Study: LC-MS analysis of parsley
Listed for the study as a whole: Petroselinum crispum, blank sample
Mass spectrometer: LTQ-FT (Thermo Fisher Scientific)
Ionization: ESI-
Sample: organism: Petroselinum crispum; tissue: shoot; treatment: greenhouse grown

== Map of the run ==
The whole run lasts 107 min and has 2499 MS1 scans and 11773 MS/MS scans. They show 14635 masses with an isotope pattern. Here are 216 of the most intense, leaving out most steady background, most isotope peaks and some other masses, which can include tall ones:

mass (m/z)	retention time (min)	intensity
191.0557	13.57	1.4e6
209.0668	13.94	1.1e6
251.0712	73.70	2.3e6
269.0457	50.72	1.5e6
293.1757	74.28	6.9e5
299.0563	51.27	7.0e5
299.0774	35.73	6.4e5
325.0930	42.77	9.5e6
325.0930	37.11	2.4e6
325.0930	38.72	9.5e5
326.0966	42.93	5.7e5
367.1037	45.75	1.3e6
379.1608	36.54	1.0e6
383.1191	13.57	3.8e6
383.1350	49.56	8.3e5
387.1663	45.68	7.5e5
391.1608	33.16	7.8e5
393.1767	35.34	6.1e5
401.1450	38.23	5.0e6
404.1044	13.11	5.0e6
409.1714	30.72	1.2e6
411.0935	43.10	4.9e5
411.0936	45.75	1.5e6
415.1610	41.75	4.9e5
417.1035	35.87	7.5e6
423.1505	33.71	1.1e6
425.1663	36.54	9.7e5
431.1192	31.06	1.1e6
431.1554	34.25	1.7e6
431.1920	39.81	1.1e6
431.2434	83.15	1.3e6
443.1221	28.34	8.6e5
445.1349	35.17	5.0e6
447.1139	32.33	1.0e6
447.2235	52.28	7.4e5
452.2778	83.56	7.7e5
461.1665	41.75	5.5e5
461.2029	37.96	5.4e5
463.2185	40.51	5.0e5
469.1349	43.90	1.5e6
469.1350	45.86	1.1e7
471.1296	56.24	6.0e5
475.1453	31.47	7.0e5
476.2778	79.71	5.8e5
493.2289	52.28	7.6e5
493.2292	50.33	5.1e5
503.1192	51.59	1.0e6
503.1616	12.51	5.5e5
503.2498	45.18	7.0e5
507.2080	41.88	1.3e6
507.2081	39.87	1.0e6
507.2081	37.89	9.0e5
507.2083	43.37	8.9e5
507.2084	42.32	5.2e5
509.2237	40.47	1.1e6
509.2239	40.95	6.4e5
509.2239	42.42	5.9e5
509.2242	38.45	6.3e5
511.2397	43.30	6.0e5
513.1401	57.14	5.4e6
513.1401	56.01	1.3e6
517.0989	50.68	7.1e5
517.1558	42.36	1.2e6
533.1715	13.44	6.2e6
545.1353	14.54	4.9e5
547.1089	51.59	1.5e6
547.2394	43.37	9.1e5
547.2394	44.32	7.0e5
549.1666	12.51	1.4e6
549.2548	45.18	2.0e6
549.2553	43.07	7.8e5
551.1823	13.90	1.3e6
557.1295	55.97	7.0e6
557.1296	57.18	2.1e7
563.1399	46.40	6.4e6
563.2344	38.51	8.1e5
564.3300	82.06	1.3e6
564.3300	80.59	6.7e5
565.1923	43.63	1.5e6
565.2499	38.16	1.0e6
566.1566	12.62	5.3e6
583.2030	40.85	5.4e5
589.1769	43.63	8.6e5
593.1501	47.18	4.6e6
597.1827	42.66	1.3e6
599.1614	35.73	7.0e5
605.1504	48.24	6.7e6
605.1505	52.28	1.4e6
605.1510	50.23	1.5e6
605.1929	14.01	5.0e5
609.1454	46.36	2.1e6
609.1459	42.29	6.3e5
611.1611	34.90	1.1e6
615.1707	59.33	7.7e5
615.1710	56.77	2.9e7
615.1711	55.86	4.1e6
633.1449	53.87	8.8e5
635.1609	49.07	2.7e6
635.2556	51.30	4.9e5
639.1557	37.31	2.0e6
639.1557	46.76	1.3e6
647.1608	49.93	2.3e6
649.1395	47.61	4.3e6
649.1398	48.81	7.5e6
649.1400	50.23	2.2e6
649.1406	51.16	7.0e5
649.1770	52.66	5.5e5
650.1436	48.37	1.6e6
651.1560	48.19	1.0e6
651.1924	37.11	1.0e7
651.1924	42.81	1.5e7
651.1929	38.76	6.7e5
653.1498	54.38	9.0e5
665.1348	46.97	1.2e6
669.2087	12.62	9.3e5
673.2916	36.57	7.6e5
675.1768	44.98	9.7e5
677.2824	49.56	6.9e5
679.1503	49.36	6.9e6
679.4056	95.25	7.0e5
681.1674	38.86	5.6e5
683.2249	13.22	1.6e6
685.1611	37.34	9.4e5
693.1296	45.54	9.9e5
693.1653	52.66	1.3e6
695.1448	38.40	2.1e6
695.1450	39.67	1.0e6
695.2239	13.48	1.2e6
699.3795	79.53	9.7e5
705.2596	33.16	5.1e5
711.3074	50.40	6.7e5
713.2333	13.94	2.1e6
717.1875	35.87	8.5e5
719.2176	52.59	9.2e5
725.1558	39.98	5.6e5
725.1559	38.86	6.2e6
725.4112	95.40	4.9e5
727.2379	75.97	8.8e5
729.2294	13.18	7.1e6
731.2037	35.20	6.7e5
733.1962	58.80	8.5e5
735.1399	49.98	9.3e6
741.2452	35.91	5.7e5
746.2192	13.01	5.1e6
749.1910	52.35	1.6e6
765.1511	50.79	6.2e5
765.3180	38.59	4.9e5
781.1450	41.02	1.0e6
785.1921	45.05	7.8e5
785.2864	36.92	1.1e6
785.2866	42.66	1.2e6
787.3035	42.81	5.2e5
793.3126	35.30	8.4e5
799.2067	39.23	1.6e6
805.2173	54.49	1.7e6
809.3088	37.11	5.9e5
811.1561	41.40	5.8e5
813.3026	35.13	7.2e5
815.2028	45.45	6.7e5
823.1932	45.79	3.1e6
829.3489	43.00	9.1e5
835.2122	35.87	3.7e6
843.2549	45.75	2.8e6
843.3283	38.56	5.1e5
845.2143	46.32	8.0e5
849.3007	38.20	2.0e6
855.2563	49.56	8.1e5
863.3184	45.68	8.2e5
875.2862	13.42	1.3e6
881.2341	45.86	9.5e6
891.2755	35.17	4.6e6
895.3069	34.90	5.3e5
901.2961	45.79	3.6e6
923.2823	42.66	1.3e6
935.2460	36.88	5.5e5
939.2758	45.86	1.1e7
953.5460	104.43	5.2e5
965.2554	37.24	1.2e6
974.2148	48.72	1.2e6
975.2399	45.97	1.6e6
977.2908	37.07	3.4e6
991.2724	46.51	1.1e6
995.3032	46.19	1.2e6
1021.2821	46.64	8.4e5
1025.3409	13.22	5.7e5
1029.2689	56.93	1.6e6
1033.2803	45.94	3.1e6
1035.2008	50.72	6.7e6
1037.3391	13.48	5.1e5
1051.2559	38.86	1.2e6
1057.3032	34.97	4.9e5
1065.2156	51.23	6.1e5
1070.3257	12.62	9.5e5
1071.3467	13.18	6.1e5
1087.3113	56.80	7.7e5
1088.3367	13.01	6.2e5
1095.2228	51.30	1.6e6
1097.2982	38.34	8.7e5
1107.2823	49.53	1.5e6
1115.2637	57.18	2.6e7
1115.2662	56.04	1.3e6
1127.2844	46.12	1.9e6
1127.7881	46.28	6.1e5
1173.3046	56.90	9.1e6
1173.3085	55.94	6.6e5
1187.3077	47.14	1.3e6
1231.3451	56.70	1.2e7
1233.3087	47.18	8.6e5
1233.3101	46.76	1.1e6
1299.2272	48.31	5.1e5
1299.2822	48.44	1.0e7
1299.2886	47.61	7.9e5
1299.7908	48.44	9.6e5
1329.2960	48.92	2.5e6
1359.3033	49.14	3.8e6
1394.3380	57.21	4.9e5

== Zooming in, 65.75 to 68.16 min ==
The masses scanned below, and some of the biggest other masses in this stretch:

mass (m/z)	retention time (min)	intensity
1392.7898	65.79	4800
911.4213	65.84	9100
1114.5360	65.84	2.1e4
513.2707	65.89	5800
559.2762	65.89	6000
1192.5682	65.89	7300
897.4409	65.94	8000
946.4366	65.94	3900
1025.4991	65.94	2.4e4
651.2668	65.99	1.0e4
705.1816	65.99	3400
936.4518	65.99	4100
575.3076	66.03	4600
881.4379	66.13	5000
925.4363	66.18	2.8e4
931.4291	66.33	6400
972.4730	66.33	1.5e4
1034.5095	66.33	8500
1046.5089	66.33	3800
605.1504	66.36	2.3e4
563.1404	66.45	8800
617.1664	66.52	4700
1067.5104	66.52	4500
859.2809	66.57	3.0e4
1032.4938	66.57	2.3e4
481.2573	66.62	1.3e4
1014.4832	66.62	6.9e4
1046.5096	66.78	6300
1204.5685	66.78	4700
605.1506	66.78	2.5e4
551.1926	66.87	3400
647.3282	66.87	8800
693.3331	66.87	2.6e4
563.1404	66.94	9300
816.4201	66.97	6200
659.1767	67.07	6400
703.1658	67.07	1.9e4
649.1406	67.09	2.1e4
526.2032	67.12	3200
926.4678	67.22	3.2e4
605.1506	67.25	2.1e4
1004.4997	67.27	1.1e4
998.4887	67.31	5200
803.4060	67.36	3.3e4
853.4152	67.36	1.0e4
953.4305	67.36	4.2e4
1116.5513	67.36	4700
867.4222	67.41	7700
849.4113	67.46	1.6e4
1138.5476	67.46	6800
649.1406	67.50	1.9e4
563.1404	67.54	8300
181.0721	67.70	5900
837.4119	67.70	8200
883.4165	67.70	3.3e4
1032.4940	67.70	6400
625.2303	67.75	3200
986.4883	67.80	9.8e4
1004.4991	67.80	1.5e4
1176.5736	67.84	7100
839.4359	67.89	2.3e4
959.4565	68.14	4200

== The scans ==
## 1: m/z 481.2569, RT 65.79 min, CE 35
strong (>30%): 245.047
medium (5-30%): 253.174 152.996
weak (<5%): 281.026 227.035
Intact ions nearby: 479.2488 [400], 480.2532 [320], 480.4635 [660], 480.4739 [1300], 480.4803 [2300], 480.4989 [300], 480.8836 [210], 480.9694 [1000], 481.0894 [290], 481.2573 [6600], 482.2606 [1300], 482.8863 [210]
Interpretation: Ion formula C22H42O9P-; adduct and structure open. A better scan would help confirm this.

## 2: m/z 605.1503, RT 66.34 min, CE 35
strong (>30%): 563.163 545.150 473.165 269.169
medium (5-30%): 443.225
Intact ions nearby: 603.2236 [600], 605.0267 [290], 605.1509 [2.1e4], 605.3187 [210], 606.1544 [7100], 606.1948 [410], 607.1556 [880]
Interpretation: Best ion formula, uncertain: C28H29O15-. A better scan would help confirm this. Some main peaks are unassigned, so the spectrum may be mixed.

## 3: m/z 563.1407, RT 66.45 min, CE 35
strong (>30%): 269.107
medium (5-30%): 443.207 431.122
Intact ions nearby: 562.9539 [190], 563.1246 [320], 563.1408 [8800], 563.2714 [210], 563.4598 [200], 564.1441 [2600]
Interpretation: Best ion formula, uncertain: C26H27O14-. A better scan would help confirm this. Some main peaks are unassigned, so the spectrum may be mixed.

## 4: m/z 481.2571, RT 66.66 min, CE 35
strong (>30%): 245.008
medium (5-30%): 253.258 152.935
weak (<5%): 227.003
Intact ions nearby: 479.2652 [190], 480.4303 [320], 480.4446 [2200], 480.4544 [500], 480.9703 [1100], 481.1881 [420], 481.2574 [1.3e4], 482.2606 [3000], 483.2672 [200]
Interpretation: Best ion formula, uncertain: C22H42O9P-.

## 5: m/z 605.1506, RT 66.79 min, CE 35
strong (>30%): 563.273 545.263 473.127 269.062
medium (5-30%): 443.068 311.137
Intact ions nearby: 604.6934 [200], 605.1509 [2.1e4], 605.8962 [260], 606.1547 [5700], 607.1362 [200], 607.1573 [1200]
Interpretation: Ion formula C28H29O15-; adduct and structure open. A better scan would help confirm this.

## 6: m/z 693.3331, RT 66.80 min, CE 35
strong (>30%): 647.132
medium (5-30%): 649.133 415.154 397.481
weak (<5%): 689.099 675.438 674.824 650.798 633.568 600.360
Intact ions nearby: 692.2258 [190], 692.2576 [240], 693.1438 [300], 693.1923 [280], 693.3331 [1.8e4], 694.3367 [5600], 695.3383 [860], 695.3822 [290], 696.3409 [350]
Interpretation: Best ion formula, uncertain: C32H53O16-. A better scan would help confirm this. Some main peaks are unassigned, so the spectrum may be mixed.

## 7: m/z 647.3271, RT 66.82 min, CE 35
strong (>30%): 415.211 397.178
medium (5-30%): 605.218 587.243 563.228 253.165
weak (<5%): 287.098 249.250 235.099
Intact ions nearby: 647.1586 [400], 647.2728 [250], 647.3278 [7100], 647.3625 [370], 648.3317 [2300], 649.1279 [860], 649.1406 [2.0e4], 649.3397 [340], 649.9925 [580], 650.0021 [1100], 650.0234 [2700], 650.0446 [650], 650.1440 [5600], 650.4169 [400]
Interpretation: Best ion formula, uncertain: C31H51O14-. This ion alone may not settle the call. Some main peaks are unassigned, so the spectrum may be mixed.

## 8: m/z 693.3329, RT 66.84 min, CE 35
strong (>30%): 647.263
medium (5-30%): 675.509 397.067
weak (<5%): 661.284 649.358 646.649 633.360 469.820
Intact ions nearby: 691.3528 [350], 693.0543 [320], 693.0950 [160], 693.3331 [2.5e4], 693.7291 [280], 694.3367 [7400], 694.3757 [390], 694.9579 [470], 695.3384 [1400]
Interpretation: Best ion formula, uncertain: C32H53O16-. A better scan would help confirm this. Some main peaks are unassigned, so the spectrum may be mixed.

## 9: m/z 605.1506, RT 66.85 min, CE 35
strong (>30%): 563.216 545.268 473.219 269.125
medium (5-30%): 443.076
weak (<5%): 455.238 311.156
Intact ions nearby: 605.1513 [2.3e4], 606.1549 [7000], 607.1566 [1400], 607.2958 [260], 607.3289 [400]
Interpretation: Best ion formula, uncertain: C28H29O15-. Some main peaks are unassigned, so the spectrum may be mixed.

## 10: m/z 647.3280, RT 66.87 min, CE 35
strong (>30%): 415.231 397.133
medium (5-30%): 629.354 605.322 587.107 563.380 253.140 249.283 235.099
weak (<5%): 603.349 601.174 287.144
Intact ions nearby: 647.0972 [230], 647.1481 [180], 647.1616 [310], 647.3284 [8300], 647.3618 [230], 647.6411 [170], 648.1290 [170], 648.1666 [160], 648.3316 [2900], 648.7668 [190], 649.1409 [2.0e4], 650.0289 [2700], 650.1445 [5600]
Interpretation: Best ion formula, uncertain: C31H51O14-. This ion alone may not settle the call.

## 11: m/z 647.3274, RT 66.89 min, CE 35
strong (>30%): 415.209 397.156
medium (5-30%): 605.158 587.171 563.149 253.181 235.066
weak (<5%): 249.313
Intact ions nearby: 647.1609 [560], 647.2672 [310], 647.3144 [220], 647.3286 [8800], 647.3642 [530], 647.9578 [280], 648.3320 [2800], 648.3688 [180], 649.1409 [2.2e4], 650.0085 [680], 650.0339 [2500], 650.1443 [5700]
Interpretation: Best ion formula, uncertain: C31H51O14-. This ion alone may not settle the call.

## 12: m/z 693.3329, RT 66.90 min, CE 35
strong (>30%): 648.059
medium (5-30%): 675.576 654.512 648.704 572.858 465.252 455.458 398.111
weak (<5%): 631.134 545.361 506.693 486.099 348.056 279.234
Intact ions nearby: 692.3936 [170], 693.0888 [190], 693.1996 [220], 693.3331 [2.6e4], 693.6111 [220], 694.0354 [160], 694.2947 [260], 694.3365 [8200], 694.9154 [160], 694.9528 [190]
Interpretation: Best ion formula, uncertain: C32H53O16-. A better scan would help confirm this. Some main peaks are unassigned, so the spectrum may be mixed.

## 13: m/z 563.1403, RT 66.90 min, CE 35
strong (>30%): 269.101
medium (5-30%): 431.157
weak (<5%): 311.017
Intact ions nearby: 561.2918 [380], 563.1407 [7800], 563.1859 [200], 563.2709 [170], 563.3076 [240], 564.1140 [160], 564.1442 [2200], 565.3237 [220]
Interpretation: Best ion formula, uncertain: C26H27O14-. A better scan would help confirm this.

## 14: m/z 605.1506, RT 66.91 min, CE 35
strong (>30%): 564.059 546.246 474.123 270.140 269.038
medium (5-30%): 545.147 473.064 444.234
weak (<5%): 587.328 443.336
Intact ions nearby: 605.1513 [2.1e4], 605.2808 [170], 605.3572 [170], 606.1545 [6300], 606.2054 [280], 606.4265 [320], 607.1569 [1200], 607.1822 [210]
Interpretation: Ion formula C28H29O15-; adduct and structure open. A better scan would help confirm this. Some main peaks are unassigned, so the spectrum may be mixed.

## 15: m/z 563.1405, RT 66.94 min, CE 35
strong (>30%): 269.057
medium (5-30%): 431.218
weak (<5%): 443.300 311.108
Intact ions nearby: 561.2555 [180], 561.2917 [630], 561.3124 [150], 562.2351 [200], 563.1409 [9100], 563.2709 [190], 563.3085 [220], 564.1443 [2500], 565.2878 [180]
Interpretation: Best ion formula, uncertain: C26H27O14-. A better scan would help confirm this. Some main peaks are unassigned, so the spectrum may be mixed.

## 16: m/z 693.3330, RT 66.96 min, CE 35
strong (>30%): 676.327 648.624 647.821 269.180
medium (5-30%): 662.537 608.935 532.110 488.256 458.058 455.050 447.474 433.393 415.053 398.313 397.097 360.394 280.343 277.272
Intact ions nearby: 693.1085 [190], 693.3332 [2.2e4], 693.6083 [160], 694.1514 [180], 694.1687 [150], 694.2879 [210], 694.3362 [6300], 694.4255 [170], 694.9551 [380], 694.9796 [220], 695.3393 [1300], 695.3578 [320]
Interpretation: Best ion formula, uncertain: C32H53O16-. A better scan would help confirm this. Some main peaks are unassigned, so the spectrum may be mixed.

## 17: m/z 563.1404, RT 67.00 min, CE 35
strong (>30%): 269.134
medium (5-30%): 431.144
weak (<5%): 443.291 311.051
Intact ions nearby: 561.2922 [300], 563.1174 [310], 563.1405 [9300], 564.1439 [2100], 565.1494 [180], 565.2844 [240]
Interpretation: Ion C26H27O14-, likely [M-H]- of C26H28O14; structure open. A better scan would help confirm this. Confidence 0.74.
Peaks: 269.134: C21H17-

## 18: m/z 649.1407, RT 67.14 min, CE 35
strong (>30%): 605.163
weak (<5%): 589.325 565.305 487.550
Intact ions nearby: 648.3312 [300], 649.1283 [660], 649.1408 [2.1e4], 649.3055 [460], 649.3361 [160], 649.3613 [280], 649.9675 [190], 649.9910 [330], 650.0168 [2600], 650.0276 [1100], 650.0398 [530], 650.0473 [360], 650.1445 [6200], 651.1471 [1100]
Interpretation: Tentative formulas, best first: C21H35N2O17P2-, score 0.15.

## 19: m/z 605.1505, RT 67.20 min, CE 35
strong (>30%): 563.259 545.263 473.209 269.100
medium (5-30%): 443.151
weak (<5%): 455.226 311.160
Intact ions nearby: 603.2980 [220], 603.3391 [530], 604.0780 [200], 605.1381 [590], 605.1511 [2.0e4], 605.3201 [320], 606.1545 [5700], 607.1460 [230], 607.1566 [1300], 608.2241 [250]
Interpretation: Ion formula C28H29O15-; adduct and structure open. A better scan would help confirm this. Some main peaks are unassigned, so the spectrum may be mixed.

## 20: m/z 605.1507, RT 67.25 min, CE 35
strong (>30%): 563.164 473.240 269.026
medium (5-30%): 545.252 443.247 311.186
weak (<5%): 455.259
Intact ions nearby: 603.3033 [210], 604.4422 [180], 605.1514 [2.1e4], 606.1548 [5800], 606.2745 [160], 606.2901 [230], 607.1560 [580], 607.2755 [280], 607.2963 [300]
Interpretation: Ion formula C28H29O15-; adduct and structure open. A better scan would help confirm this. Some main peaks are unassigned, so the spectrum may be mixed.

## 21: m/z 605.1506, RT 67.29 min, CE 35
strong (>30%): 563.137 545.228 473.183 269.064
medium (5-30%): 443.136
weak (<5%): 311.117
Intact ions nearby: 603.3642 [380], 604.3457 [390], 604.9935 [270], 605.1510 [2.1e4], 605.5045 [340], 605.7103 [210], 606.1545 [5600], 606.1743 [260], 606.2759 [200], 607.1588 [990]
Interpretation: Ion formula C28H29O15-; adduct and structure open. A better scan would help confirm this.

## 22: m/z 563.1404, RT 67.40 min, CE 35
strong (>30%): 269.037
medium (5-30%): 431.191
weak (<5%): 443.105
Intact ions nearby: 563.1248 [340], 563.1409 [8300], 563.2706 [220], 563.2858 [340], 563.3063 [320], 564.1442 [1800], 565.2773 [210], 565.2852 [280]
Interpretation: Ion formula C26H27O14-; adduct and structure open. A better scan would help confirm this.

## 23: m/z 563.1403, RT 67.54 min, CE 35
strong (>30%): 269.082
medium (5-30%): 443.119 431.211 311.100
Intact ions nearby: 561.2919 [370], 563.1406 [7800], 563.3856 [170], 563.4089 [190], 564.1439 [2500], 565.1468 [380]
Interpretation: Best ion formula, uncertain: C26H27O14-. A better scan would help confirm this. Confidence 0.71.
Possible structures for C25H26O12 [M+HCOO]- (probability): 6'-Malonyl-3-Glu Medicarpin (NMR), COc1ccc2c(c1)OC1c3ccc(OC4OC(COC(=O)CC(=O)O)C(O)C(O)C4O)cc3OCC21 (19%); none of these (81%)
Peaks: 269.082: C16H13O4-; 311.100: C11H19O10-; 443.119: C19H23O12-

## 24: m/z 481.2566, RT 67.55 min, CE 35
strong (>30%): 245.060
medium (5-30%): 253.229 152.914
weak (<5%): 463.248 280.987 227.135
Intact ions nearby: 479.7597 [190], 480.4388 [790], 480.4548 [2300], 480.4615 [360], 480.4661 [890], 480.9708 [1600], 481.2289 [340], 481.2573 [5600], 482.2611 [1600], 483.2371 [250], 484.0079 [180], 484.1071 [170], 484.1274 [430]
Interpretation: Not annotated.

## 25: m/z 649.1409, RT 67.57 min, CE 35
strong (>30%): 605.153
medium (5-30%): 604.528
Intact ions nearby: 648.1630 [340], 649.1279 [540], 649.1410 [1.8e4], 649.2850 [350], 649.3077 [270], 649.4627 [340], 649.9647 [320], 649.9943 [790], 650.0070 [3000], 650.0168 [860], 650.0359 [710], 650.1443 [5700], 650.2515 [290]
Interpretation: Best ion formula, uncertain: C29H29O17-. Confidence 0.65.
Possible structures for C29H30O17 [M-H]- (probability): Malonylapiin, O=C(O)CC(=O)OCC1OC(Oc2cc(O)c3c(=O)cc(-c4ccc(O)cc4)oc3c2)C(OC2OCC(O)(CO)C2O)C(O)C1O (22%); Vitexin 6''-O-malonyl 2''-O-xyloside, O=C(O)CC(=O)OCC1OC(c2c(O)cc(O)c3c(=O)cc(-c4ccc(O)cc4)oc23)C(OC2OCC(O)C(O)C2O)C(O)C1O (7%); none of these (71%)
Peaks: 605.153: C28H29O15- (loss of CO2)

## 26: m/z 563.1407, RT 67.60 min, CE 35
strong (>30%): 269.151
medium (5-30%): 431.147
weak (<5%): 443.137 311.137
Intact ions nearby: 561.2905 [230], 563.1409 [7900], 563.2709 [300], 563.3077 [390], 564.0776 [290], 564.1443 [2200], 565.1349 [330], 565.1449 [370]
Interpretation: Ion formula C26H27O14-; adduct and structure open. A better scan would help confirm this. Some main peaks are unassigned, so the spectrum may be mixed.

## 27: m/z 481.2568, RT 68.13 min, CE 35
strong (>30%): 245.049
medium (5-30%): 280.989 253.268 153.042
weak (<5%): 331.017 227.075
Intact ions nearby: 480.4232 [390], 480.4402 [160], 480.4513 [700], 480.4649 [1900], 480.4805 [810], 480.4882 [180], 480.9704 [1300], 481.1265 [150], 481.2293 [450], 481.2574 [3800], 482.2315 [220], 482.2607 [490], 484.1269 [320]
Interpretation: Tentative formulas, best first: C24H37N2O8-, score 0.12. The spectrum may be mixed.

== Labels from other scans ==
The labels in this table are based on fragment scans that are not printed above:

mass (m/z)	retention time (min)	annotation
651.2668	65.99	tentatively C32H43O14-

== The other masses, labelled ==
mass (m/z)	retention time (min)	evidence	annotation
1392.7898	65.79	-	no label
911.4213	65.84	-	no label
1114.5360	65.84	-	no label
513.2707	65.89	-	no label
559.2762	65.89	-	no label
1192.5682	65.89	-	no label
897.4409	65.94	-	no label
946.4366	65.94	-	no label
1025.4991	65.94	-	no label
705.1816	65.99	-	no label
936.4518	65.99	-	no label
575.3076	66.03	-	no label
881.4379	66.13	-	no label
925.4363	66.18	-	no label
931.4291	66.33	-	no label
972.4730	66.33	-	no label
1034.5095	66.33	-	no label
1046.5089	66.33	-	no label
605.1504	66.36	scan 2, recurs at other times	tentatively C28H29O15- (the spectrum may be mixed) (perhaps background, or a peak's tail)
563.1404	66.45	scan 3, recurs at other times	tentatively C26H27O14- (the spectrum may be mixed) (perhaps background, or a peak's tail)
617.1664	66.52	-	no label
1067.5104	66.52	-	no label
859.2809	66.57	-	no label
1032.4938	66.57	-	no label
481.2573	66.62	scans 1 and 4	probably C22H42O9P-
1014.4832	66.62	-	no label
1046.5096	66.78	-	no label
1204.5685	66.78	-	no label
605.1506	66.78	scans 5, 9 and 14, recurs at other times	probably C28H29O15- (perhaps background, or a peak's tail)
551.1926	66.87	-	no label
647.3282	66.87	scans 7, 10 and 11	tentatively C31H51O14- (the spectrum may be mixed)
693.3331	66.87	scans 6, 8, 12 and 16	tentatively C32H53O16- (the spectrum may be mixed)
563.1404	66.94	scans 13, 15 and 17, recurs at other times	probably C26H28O14 [M-H]- (perhaps background, or a peak's tail)
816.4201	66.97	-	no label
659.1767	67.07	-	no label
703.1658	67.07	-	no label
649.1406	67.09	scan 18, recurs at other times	no label (perhaps background, or a peak's tail)
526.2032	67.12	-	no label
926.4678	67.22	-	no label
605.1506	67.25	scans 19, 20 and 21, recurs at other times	probably C28H29O15- (the spectrum may be mixed) (perhaps background, or a peak's tail)
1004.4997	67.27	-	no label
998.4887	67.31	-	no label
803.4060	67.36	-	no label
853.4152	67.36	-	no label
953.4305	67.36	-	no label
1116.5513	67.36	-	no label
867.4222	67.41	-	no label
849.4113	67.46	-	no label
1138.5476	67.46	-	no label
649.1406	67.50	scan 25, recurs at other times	tentatively C29H29O17- (perhaps background, or a peak's tail)
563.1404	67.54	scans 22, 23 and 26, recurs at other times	probably C26H27O14- (perhaps background, or a peak's tail)
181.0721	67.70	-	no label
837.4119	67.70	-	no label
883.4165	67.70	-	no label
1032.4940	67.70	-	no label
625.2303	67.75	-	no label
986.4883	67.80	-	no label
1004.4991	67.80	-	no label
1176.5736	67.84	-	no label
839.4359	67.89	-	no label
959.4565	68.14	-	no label